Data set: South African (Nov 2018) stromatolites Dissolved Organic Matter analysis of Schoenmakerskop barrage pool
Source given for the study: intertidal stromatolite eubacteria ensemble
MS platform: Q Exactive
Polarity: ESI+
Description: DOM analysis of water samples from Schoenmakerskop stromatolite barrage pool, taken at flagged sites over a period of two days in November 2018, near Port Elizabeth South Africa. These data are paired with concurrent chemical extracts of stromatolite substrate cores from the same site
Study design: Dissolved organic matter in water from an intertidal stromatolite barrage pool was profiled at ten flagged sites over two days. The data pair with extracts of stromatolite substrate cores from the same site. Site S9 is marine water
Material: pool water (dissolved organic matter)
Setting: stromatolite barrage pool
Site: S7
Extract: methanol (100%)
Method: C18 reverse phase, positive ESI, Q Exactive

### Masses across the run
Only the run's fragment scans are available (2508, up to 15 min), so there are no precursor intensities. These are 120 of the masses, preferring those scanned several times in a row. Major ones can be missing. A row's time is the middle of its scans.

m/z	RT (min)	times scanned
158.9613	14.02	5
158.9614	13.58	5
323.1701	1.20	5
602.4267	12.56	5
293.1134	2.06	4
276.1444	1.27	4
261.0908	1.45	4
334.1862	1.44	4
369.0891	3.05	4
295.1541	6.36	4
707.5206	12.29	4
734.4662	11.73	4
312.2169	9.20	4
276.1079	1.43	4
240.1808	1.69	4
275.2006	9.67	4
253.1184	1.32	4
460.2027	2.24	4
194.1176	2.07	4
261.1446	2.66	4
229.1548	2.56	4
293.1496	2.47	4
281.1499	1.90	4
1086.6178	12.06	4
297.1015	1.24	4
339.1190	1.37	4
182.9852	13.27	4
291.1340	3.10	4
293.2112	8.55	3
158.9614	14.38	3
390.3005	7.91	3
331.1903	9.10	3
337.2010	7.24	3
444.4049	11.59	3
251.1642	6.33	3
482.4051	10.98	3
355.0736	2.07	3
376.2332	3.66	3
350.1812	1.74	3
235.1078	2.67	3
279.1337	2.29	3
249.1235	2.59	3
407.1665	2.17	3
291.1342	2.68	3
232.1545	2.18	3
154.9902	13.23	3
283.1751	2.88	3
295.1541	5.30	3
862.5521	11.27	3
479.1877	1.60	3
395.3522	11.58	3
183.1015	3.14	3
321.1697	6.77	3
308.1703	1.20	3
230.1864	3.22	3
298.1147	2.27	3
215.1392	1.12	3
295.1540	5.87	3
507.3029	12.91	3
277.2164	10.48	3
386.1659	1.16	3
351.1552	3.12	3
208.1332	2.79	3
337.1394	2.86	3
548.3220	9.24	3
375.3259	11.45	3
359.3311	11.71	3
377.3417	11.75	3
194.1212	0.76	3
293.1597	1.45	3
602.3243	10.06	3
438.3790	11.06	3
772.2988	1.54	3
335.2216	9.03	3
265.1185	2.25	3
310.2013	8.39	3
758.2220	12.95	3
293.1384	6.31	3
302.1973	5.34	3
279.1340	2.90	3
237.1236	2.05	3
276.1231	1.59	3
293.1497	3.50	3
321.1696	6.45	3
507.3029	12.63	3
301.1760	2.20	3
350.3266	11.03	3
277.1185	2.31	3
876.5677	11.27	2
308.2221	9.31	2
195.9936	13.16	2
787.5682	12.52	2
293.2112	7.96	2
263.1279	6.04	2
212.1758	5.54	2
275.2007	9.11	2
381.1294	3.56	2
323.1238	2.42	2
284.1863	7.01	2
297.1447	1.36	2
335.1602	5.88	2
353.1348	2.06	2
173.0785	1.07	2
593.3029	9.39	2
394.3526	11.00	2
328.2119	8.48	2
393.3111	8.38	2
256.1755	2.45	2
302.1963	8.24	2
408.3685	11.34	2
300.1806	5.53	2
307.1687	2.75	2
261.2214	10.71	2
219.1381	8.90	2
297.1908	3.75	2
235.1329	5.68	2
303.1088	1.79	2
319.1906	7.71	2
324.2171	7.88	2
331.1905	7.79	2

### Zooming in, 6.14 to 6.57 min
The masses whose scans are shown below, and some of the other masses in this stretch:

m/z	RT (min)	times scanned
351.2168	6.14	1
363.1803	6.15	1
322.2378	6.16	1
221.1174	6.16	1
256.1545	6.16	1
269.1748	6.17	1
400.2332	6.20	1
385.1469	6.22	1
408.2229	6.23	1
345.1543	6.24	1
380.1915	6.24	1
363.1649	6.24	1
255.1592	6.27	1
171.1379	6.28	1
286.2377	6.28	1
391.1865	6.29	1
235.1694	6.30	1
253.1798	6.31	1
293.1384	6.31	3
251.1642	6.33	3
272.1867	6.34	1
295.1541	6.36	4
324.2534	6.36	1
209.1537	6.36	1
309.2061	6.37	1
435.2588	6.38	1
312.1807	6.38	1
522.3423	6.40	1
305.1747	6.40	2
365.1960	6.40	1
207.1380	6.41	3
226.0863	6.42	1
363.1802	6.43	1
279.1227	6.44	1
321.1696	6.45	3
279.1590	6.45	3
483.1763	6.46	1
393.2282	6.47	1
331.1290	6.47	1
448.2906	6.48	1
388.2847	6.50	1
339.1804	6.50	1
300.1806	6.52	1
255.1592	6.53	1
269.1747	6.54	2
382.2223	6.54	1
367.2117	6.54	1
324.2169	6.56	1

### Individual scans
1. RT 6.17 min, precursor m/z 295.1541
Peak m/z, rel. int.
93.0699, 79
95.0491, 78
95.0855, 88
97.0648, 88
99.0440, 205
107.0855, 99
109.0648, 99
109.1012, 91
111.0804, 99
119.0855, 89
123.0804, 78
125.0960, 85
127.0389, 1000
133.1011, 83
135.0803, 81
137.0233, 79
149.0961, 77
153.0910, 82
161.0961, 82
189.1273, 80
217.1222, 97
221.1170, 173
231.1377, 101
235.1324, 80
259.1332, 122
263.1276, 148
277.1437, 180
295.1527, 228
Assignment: Composition C16H23O5+; not identified further. (p = 0.99).
Fragment ions: 295.1527 precursor; 277.1437 C16H21O4+ loss of H2O; 263.1276 C15H19O4+ loss of CH4O; 259.1332 C16H19O3+ loss of 2 H2O; 235.1324 C14H19O3+ loss of C2H4O2; 231.1377 C15H19O2+ loss of CH2O2 + H2O; 221.1170 C13H17O3+ loss of C3H6O2; 217.1222 C14H17O2+ loss of C2H6O3; 189.1273 C13H17O+; 161.0961 C11H13O+; 153.0910 C9H13O2+; 149.0961 C10H13O+; 137.0233 C7H5O3+; 127.0389 C6H7O3+; 125.0960 C8H13O+; 119.0855 C9H11+; 111.0804 C7H11O+; 109.1012 C8H13+; 109.0648 C7H9O+; 107.0855 C8H11+; 99.0440 C5H7O2+; 97.0648 C6H9O+; 95.0855 C7H11+; 95.0491 C6H7O+; 93.0699 C7H9+

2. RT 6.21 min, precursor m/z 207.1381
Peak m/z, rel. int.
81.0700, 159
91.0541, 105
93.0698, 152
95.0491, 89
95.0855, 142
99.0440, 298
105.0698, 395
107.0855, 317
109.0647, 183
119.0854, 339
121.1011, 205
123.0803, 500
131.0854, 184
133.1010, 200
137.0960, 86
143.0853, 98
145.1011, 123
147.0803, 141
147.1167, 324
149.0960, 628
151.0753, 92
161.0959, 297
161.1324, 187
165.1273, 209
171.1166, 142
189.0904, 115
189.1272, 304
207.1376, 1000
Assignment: Composition C13H19O2+; not identified further. (p = 1.00).
Fragment ions: 207.1376 precursor; 189.1272 C13H17O+ loss of H2O; 171.1166 C13H15+ loss of 2 H2O; 165.1273 C11H17O+ loss of C2H2O; 161.1324 C12H17+ loss of CH2O2; 161.0959 C11H13O+ loss of C2H6O; 151.0753 C9H11O2+ loss of C4H8; 149.0960 C10H13O+ loss of C3H6O; 147.1167 C11H15+ loss of C2H4O2; 147.0803 C10H11O+ loss of C3H8O; 143.0853 C11H11+; 137.0960 C9H13O+ loss of C4H6O; 131.0854 C10H11+ loss of C3H8O2; 119.0854 C9H11+ loss of C4H8O2; 109.0647 C7H9O+ loss of C6H10O; 107.0855 C8H11+; 105.0698 C8H9+; 99.0440 C5H7O2+; 95.0855 C7H11+; 95.0491 C6H7O+; 93.0698 C7H9+; 91.0541 C7H7+; 81.0700 C6H9+

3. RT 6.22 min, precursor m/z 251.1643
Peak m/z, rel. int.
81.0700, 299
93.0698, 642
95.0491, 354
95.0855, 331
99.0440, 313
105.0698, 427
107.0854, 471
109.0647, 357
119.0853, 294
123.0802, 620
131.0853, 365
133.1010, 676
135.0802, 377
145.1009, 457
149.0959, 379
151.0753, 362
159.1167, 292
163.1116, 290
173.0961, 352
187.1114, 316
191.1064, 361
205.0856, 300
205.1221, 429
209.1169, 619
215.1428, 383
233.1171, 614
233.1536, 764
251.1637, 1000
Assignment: Composition C15H23O3+; not identified further. (p = 1.00).
Fragment ions: 251.1637 precursor; 233.1536 C15H21O2+ loss of H2O; 215.1428 C15H19O+ loss of 2 H2O; 209.1169 C12H17O3+ loss of C3H6; 205.1221 C13H17O2+ loss of C2H6O; 191.1064 C12H15O2+ loss of C3H8O; 187.1114 C13H15O+; 173.0961 C12H13O+; 163.1116 C11H15O+ loss of C4H8O2; 159.1167 C12H15+ loss of C3H8O3; 151.0753 C9H11O2+; 149.0959 C10H13O+; 131.0853 C10H11+; 119.0853 C9H11+; 109.0647 C7H9O+; 107.0854 C8H11+; 105.0698 C8H9+; 99.0440 C5H7O2+; 95.0855 C7H11+; 95.0491 C6H7O+; 93.0698 C7H9+; 81.0700 C6H9+

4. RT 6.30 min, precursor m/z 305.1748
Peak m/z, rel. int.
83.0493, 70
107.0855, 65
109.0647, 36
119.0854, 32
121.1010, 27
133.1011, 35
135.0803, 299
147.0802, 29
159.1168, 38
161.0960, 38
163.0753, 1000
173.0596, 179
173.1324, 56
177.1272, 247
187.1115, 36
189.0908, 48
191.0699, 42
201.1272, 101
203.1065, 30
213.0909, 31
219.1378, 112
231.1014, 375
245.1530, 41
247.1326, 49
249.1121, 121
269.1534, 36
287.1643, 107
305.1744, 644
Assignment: Composition C18H25O4+; not identified further. (p = 0.99).
Fragment ions: 305.1744 precursor; 287.1643 C18H23O3+ loss of H2O; 249.1121 C14H17O4+ loss of C4H8; 247.1326 C15H19O3+ loss of C3H6O; 245.1530 C16H21O2+ loss of C2H4O2; 231.1014 C14H15O3+ loss of C4H10O; 219.1378 C14H19O2+ loss of C4H6O2; 201.1272 C14H17O+; 191.0699 C11H11O3+; 189.0908 C12H13O2+; 177.1272 C12H17O+; 173.1324 C13H17+; 173.0596 C11H9O2+; 163.0753 C10H11O2+; 107.0855 C8H11+; 83.0493 C5H7O+

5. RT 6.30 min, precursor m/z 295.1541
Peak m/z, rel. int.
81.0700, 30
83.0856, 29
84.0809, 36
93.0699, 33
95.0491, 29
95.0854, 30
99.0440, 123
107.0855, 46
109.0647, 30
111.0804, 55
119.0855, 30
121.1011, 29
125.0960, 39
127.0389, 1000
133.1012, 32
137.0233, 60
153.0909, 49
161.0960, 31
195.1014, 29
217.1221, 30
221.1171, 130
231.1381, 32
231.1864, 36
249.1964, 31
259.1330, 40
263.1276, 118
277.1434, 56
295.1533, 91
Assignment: C16H23O5+; most likely C16H22O5 as [M+H]+. No structure assigned. (p = 0.94).
Fragment ions: 295.1533 precursor; 277.1434 C16H21O4+ loss of H2O; 263.1276 C15H19O4+ loss of CH4O; 221.1171 C13H17O3+ loss of C3H6O2; 153.0909 C9H13O2+; 137.0233 C7H5O3+; 127.0389 C6H7O3+; 111.0804 C7H11O+; 107.0855 C8H11+; 99.0440 C5H7O2+

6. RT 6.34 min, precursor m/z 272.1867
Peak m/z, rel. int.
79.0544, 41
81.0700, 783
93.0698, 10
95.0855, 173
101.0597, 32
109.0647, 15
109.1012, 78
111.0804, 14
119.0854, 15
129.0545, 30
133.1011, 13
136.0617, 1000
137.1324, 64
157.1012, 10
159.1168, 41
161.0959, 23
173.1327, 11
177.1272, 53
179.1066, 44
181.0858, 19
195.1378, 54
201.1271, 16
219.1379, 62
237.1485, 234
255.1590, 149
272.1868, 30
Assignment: Tentative composition C15H22N5+. (p = 0.51).
Fragment ions: 272.1868 precursor; 159.1168 C12H15+; 137.1324 C10H17+; 136.0617 C5H6N5+; 109.1012 C8H13+; 95.0855 C7H11+; 81.0700 C6H9+; 79.0544 C6H7+

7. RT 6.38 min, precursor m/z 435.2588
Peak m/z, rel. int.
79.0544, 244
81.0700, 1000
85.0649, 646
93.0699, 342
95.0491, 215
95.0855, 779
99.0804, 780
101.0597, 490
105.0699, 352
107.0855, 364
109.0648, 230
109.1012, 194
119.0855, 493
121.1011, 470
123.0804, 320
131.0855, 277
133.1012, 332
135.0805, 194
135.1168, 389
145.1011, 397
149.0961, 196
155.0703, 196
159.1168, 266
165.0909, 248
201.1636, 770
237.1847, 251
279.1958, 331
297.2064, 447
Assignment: Small ions: 159.1168 C12H15+, 155.0703 C8H11O3+, 149.0961 C10H13O+, 135.1168 C10H15+, 131.0855 C10H11+, 119.0855 C9H11+, 109.1012 C8H13+, 109.0648 C7H9O+, 107.0855 C8H11+, 105.0699 C8H9+, 101.0597 C5H9O2+, 99.0804 C6H11O+, 95.0855 C7H11+, 95.0491 C6H7O+, 93.0699 C7H9+, 85.0649 C5H9O+, 81.0700 C6H9+, 79.0544 C6H7+. No confident formula. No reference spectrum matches.

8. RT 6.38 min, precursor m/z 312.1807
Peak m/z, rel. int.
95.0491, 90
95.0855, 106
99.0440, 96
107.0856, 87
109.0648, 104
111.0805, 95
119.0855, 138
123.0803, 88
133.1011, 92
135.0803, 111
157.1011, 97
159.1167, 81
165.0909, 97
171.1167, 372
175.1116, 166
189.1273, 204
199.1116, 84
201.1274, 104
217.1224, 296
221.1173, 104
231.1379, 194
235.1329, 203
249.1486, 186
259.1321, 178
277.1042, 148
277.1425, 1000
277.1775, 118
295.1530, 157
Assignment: Elutes with scan 5, and together they fit one molecule, C16H22O5, as [M+H]+ there and [M+NH4]+ here. That would make the ion C16H26NO5+.
Fragment ions: 295.1530 C16H23O5+ loss of NH3; 277.1425 C16H21O4+ loss of H2O + NH3; 259.1321 C16H19O3+ loss of 2 H2O + NH3; 249.1486 C15H21O3+ loss of CH5NO2; 235.1329 C14H19O3+ loss of C2H7NO2; 231.1379 C15H19O2+; 221.1173 C13H17O3+ loss of C3H9NO2; 217.1224 C14H17O2+; 201.1274 C14H17O+; 199.1116 C14H15O+; 189.1273 C13H17O+; 175.1116 C12H15O+; 171.1167 C13H15+; 165.0909 C10H13O2+; 159.1167 C12H15+; 157.1011 C12H13+; 119.0855 C9H11+; 111.0805 C7H11O+; 109.0648 C7H9O+; 107.0856 C8H11+; 99.0440 C5H7O2+; 95.0855 C7H11+; 95.0491 C6H7O+

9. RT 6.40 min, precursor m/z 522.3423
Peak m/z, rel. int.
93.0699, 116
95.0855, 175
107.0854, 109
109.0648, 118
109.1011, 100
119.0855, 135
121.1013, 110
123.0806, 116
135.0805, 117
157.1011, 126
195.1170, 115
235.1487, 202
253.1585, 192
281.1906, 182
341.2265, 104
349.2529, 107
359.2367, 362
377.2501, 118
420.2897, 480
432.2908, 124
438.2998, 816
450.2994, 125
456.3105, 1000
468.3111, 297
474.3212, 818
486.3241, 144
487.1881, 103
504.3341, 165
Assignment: Composition C29H48NO7+; not identified further. (p = 0.95).
Fragment ions: 474.3212 C28H44NO5+ loss of CH4O2; 468.3111 C29H42NO4+ loss of 3 H2O; 456.3105 C28H42NO4+; 450.2994 C29H40NO3+; 438.2998 C28H40NO3+; 432.2908 C29H38NO2+; 420.2897 C28H38NO2+; 359.2367 C26H31O+; 281.1906 C20H25O+; 253.1585 C18H21O+; 235.1487 C18H19+; 195.1170 C15H15+; 157.1011 C12H13+; 119.0855 C9H11+; 109.1011 C8H13+; 109.0648 C7H9O+; 107.0854 C8H11+; 95.0855 C7H11+; 93.0699 C7H9+

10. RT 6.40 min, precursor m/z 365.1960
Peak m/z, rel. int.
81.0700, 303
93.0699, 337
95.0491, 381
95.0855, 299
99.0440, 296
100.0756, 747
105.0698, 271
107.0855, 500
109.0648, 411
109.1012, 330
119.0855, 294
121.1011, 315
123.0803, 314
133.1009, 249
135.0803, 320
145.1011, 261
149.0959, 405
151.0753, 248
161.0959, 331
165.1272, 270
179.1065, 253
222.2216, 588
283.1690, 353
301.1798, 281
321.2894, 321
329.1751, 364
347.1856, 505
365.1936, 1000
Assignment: C20H29O6+; most likely C20H28O6 as [M+H]+. No structure assigned. (p = 0.86).
Fragment ions: 365.1936 precursor; 347.1856 C20H27O5+ loss of H2O; 329.1751 C20H25O4+ loss of 2 H2O; 301.1798 C19H25O3+ loss of CH2O2 + H2O; 283.1690 C19H23O2+; 179.1065 C11H15O2+; 165.1272 C11H17O+; 161.0959 C11H13O+; 151.0753 C9H11O2+; 149.0959 C10H13O+; 119.0855 C9H11+; 109.1012 C8H13+; 109.0648 C7H9O+; 107.0855 C8H11+; 105.0698 C8H9+; 99.0440 C5H7O2+; 95.0855 C7H11+; 95.0491 C6H7O+; 93.0699 C7H9+; 81.0700 C6H9+

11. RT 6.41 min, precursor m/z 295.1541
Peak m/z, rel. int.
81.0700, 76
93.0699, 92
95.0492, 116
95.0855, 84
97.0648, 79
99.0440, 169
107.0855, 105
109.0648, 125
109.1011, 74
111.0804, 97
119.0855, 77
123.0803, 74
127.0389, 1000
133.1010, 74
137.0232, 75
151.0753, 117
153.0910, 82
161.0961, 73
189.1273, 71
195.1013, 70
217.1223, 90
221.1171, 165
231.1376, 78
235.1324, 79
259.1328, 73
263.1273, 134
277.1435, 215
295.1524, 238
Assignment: Composition C16H23O5+; not identified further. (p = 0.99).
Fragment ions: 295.1524 precursor; 277.1435 C16H21O4+ loss of H2O; 263.1273 C15H19O4+ loss of CH4O; 259.1328 C16H19O3+ loss of 2 H2O; 235.1324 C14H19O3+ loss of C2H4O2; 231.1376 C15H19O2+ loss of CH2O2 + H2O; 221.1171 C13H17O3+ loss of C3H6O2; 217.1223 C14H17O2+ loss of C2H6O3; 195.1013 C11H15O3+; 189.1273 C13H17O+; 161.0961 C11H13O+; 153.0910 C9H13O2+; 151.0753 C9H11O2+; 137.0232 C7H5O3+; 127.0389 C6H7O3+; 119.0855 C9H11+; 111.0804 C7H11O+; 109.1011 C8H13+; 109.0648 C7H9O+; 107.0855 C8H11+; 99.0440 C5H7O2+; 97.0648 C6H9O+; 95.0855 C7H11+; 95.0492 C6H7O+; 93.0699 C7H9+; 81.0700 C6H9+

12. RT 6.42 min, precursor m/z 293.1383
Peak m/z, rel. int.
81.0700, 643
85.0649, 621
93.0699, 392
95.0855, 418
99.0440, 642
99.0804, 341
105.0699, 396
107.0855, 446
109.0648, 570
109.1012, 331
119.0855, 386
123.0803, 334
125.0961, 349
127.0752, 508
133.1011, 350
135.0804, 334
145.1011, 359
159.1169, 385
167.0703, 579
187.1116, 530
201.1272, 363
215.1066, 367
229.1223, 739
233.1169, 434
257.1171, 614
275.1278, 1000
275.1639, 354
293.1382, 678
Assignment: Composition C16H21O5+; not identified further. (p = 0.98).
Fragment ions: 293.1382 precursor; 275.1278 C16H19O4+ loss of H2O; 257.1171 C16H17O3+ loss of 2 H2O; 233.1169 C14H17O3+ loss of C2H4O2; 229.1223 C15H17O2+ loss of CH2O2 + H2O; 215.1066 C14H15O2+ loss of C2H6O3; 201.1272 C14H17O+ loss of C2H4O4; 187.1116 C13H15O+; 167.0703 C9H11O3+; 159.1169 C12H15+; 127.0752 C7H11O2+; 125.0961 C8H13O+; 119.0855 C9H11+; 109.1012 C8H13+; 109.0648 C7H9O+; 107.0855 C8H11+; 105.0699 C8H9+; 99.0804 C6H11O+; 99.0440 C5H7O2+; 95.0855 C7H11+; 93.0699 C7H9+; 85.0649 C5H9O+; 81.0700 C6H9+

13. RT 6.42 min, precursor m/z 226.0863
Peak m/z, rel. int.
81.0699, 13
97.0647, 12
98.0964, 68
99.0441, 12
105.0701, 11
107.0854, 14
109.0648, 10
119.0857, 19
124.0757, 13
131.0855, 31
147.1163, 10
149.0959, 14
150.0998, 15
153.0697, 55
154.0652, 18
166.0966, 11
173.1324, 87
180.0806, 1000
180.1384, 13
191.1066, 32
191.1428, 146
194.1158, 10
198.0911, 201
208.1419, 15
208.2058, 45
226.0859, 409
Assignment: C14H12NO2+; most likely C14H11NO2 as [M+H]+. No structure assigned. (p = 0.93).
Fragment ions: 226.0859 precursor; 198.0911 C13H12NO+ loss of CO; 180.0806 C13H10N+ loss of CH2O2; 153.0697 C12H9+ loss of C2H3NO2
Structure candidates for C14H11NO2 [M+H]+, most likely first: 6-[(E)-2-phenylethenyl]pyridine-2-carboxylic acid, O=C(O)c1cccc(C=Cc2ccccc2)n1 43%; 5-[(E)-2-phenylethenyl]pyridine-2-carboxylic acid, O=C(O)c1ccc(C=Cc2ccccc2)cn1 5%; other 52%

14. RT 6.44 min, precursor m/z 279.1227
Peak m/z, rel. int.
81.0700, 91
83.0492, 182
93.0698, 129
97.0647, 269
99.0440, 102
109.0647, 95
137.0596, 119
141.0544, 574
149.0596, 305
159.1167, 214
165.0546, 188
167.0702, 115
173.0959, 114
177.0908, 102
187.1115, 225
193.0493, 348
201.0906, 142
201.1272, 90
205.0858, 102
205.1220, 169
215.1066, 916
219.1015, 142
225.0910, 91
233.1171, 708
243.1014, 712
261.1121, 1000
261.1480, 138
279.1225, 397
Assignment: Composition C15H19O5+; not identified further. (p = 1.00).
Fragment ions: 279.1225 precursor; 261.1121 C15H17O4+ loss of H2O; 243.1014 C15H15O3+ loss of 2 H2O; 233.1171 C14H17O3+ loss of CH2O2; 225.0910 C15H13O2+ loss of 3 H2O; 219.1015 C13H15O3+ loss of C2H4O2; 215.1066 C14H15O2+ loss of CH2O2 + H2O; 205.1220 C13H17O2+ loss of C2H2O3; 205.0858 C12H13O3+ loss of C3H6O2; 201.1272 C14H17O+ loss of CH2O4; 201.0906 C13H13O2+ loss of C2H6O3; 193.0493 C10H9O4+ loss of C5H10O; 187.1115 C13H15O+ loss of C2H4O4; 177.0908 C11H13O2+; 173.0959 C12H13O+; 167.0702 C9H11O3+; 165.0546 C9H9O3+; 159.1167 C12H15+; 149.0596 C9H9O2+; 141.0544 C7H9O3+; 137.0596 C8H9O2+; 109.0647 C7H9O+; 99.0440 C5H7O2+; 97.0647 C6H9O+; 93.0698 C7H9+; 83.0492 C5H7O+; 81.0700 C6H9+

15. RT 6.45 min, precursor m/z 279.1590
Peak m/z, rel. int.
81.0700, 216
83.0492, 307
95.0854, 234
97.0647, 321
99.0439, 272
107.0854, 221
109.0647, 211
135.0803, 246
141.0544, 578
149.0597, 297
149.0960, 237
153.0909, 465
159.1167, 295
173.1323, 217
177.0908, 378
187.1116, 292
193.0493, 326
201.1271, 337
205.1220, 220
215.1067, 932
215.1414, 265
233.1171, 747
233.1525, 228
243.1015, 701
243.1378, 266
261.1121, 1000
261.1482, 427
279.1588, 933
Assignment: Composition C16H23O4+; not identified further. (p = 1.00).
Fragment ions: 279.1588 precursor; 261.1482 C16H21O3+ loss of H2O; 243.1378 C16H19O2+ loss of 2 H2O; 233.1171 C14H17O3+ loss of C2H6O; 215.1067 C14H15O2+; 205.1220 C13H17O2+ loss of C3H6O2; 201.1271 C14H17O+ loss of C2H6O3; 193.0493 C10H9O4+ loss of C6H14; 187.1116 C13H15O+ loss of C3H8O3; 177.0908 C11H13O2+; 173.1323 C13H17+; 159.1167 C12H15+; 153.0909 C9H13O2+; 149.0960 C10H13O+; 149.0597 C9H9O2+; 141.0544 C7H9O3+; 109.0647 C7H9O+; 107.0854 C8H11+; 99.0439 C5H7O2+; 97.0647 C6H9O+; 95.0854 C7H11+; 83.0492 C5H7O+; 81.0700 C6H9+

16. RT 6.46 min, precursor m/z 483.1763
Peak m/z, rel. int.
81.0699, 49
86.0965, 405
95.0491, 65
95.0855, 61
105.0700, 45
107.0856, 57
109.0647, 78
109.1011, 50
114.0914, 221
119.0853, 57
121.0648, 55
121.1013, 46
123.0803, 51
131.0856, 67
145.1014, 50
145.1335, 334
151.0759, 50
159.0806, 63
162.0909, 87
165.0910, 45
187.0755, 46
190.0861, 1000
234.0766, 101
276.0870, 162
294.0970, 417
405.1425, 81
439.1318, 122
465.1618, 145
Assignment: C25H27N2O8+; most likely C25H26N2O8 as [M+H]+. No structure assigned. (p = 0.94).
Fragment ions: 294.0970 C14H16NO6+; 276.0870 C14H14NO5+; 234.0766 C12H12NO4+; 190.0861 C11H12NO2+; 187.0755 C12H11O2+; 165.0910 C10H13O2+; 162.0909 C10H12NO+; 159.0806 C11H11O+; 151.0759 C9H11O2+; 145.1335 C7H17N2O+; 131.0856 C10H11+; 121.0648 C8H9O+; 119.0853 C9H11+; 114.0914 C6H12NO+; 109.1011 C8H13+; 109.0647 C7H9O+; 107.0856 C8H11+; 105.0700 C8H9+; 95.0855 C7H11+; 95.0491 C6H7O+; 86.0965 C5H12N+; 81.0699 C6H9+

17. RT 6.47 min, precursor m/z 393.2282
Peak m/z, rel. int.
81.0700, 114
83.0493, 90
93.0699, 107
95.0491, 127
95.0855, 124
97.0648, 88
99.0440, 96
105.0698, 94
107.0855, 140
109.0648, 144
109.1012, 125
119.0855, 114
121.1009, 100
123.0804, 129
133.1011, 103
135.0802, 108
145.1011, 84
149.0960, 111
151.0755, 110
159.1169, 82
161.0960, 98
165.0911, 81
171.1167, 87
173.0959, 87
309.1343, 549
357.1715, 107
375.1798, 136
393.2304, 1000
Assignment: Small ions: 171.1167 C13H15+, 165.0911 C10H13O2+, 159.1169 C12H15+, 151.0755 C9H11O2+, 149.0960 C10H13O+, 119.0855 C9H11+, 109.1012 C8H13+, 109.0648 C7H9O+, 107.0855 C8H11+, 105.0698 C8H9+, 99.0440 C5H7O2+, 97.0648 C6H9O+, 95.0855 C7H11+, 95.0491 C6H7O+, 93.0699 C7H9+, 83.0493 C5H7O+, 81.0700 C6H9+. Tentative formulas, best first: C23H29N4O2+, score 0.34. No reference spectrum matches.

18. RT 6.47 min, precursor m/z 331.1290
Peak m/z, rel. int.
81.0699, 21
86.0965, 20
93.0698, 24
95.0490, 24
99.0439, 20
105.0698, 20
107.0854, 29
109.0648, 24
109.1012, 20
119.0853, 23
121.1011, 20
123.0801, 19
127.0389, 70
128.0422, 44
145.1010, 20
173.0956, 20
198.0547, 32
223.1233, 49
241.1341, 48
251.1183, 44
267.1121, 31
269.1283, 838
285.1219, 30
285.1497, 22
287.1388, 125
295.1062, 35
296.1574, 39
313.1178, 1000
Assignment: Composition C17H19N2O5+; not identified further. (p = 0.93).
Fragment ions: 313.1178 C17H17N2O4+ loss of H2O; 287.1388 C16H19N2O3+ loss of CO2; 269.1283 C16H17N2O2+ loss of CH2O3; 251.1183 C16H15N2O+ loss of CH4O4; 241.1341 C15H17N2O+ loss of C2H2O4; 223.1233 C15H15N2+; 127.0389 C6H7O3+

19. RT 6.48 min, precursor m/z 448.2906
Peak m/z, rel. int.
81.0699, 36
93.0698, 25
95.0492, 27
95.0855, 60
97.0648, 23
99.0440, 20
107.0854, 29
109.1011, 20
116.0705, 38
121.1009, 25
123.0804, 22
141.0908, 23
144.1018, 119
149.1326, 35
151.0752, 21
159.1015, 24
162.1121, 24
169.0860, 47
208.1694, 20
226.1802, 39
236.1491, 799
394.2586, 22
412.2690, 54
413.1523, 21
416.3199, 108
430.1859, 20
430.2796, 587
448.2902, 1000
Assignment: C22H42NO8+; most likely C22H41NO8 as [M+H]+. No structure assigned. (p = 0.81).
Fragment ions: 448.2902 precursor; 430.2796 C22H40NO7+ loss of H2O; 412.2690 C22H38NO6+ loss of 2 H2O; 236.1491 C10H22NO5+; 226.1802 C13H24NO2+; 169.0860 C9H13O3+; 149.1326 C11H17+; 144.1018 C7H14NO2+; 116.0705 C5H10NO2+; 95.0855 C7H11+; 81.0699 C6H9+

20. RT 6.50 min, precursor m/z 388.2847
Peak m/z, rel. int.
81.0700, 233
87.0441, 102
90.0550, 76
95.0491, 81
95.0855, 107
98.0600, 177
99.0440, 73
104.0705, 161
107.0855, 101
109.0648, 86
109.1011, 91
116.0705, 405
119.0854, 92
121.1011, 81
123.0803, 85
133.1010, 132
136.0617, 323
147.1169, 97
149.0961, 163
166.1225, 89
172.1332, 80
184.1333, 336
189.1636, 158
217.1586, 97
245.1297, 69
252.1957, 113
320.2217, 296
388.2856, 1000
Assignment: Tentative composition C24H38NO3+. (p = 0.82).
Fragment ions: 388.2856 precursor; 320.2217 C19H30NO3+ loss of C5H8; 252.1957 C15H26NO2+; 217.1586 C15H21O+; 189.1636 C14H21+; 184.1333 C10H18NO2+; 172.1332 C9H18NO2+; 166.1225 C10H16NO+; 149.0961 C10H13O+; 147.1169 C11H15+; 119.0854 C9H11+; 116.0705 C5H10NO2+; 109.1011 C8H13+; 109.0648 C7H9O+; 107.0855 C8H11+; 104.0705 C4H10NO2+; 99.0440 C5H7O2+; 98.0600 C5H8NO+; 95.0855 C7H11+; 95.0491 C6H7O+; 90.0550 C3H8NO2+; 87.0441 C4H7O2+; 81.0700 C6H9+

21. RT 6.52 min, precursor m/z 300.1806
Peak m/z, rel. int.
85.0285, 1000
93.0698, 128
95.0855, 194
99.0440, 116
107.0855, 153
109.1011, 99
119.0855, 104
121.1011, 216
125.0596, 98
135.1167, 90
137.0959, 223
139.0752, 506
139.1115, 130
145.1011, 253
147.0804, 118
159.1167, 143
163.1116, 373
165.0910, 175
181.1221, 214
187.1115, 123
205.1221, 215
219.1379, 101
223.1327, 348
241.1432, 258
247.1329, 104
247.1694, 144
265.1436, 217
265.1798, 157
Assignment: Composition C15H26NO5+; not identified further. (p = 1.00).
Fragment ions: 265.1436 C15H21O4+ loss of H2O + NH3; 247.1329 C15H19O3+ loss of 2 H2O + NH3; 241.1432 C13H21O4+ loss of C2H5NO; 223.1327 C13H19O3+ loss of C2H7NO2; 219.1379 C14H19O2+; 205.1221 C13H17O2+; 187.1115 C13H15O+; 181.1221 C11H17O2+; 165.0910 C10H13O2+; 163.1116 C11H15O+; 159.1167 C12H15+; 147.0804 C10H11O+; 139.1115 C9H15O+; 139.0752 C8H11O2+; 137.0959 C9H13O+; 135.1167 C10H15+; 125.0596 C7H9O2+; 119.0855 C9H11+; 109.1011 C8H13+; 107.0855 C8H11+; 99.0440 C5H7O2+; 95.0855 C7H11+; 93.0698 C7H9+; 85.0285 C4H5O2+

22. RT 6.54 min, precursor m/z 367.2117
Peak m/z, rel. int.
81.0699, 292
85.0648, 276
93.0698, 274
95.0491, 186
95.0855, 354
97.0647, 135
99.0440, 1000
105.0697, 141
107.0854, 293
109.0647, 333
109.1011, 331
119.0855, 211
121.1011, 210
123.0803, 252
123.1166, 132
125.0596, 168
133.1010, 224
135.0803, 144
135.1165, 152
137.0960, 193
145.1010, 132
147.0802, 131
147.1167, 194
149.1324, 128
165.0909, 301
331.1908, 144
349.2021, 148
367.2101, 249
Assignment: Composition C20H31O6+; not identified further. (p = 0.97).
Fragment ions: 367.2101 precursor; 331.1908 C20H27O4+ loss of 2 H2O; 165.0909 C10H13O2+; 149.1324 C11H17+; 147.1167 C11H15+; 147.0802 C10H11O+; 137.0960 C9H13O+; 135.1165 C10H15+; 125.0596 C7H9O2+; 123.1166 C9H15+; 119.0855 C9H11+; 109.1011 C8H13+; 109.0647 C7H9O+; 107.0854 C8H11+; 105.0697 C8H9+; 99.0440 C5H7O2+; 97.0647 C6H9O+; 95.0855 C7H11+; 95.0491 C6H7O+; 93.0698 C7H9+; 85.0648 C5H9O+; 81.0699 C6H9+

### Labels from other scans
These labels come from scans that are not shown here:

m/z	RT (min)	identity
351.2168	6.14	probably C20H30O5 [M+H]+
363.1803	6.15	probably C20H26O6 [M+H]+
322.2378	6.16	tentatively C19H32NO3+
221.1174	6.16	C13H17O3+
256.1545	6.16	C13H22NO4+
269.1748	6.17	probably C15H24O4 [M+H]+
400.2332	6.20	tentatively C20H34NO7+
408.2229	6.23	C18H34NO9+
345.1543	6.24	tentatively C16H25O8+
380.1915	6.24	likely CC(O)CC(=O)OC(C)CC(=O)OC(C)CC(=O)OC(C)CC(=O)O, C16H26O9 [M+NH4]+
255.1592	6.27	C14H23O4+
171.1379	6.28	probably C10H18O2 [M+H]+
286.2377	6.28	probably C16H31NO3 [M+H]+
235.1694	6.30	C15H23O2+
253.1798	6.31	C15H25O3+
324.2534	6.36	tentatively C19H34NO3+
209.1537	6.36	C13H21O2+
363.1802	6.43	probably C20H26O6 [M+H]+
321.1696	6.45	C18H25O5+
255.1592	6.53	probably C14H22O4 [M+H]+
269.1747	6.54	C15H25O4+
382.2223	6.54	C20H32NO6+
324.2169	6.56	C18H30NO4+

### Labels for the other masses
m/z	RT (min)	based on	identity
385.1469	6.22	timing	probably [M+Na]+ of the molecule that gives 380.1915 (C16H26O9)
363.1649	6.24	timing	probably [M+H]+ of the molecule that gives 380.1915 (C16H26O9)
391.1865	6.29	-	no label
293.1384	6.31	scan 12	C16H21O5+
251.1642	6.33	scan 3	C15H23O3+
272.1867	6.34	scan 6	tentatively C15H22N5+
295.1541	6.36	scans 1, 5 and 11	probably C16H22O5 [M+H]+
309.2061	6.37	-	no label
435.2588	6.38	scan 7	no label
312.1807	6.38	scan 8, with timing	probably [M+NH4]+ of the molecule that gives 295.1541 (C16H22O5)
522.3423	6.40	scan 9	C29H48NO7+
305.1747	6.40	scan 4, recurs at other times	C18H25O4+ (perhaps background, or a peak's tail)
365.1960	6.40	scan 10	probably C20H28O6 [M+H]+
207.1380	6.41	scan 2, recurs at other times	C13H19O2+ (perhaps background, or a peak's tail)
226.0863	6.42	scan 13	probably C14H11NO2 [M+H]+
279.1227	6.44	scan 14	C15H19O5+
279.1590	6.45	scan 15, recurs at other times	C16H23O4+ (perhaps background, or a peak's tail)
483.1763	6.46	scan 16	probably C25H26N2O8 [M+H]+
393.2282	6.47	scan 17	no label
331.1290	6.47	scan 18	C17H19N2O5+
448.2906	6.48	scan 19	probably C22H41NO8 [M+H]+
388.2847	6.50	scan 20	tentatively C24H38NO3+
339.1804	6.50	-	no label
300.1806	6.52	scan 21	C15H26NO5+
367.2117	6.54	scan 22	C20H31O6+

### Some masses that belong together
- At 6.24 min, 3 masses probably come from one molecule, likely CC(O)CC(=O)OC(C)CC(=O)OC(C)CC(=O)OC(C)CC(=O)O (C16H26O9): 380.1915 [M+NH4]+, 363.1649 [M+H]+ and 385.1469 [M+Na]+.
- At 6.36 min, 2 masses probably come from one molecule, C16H22O5: 295.1541 [M+H]+ and 312.1807 [M+NH4]+.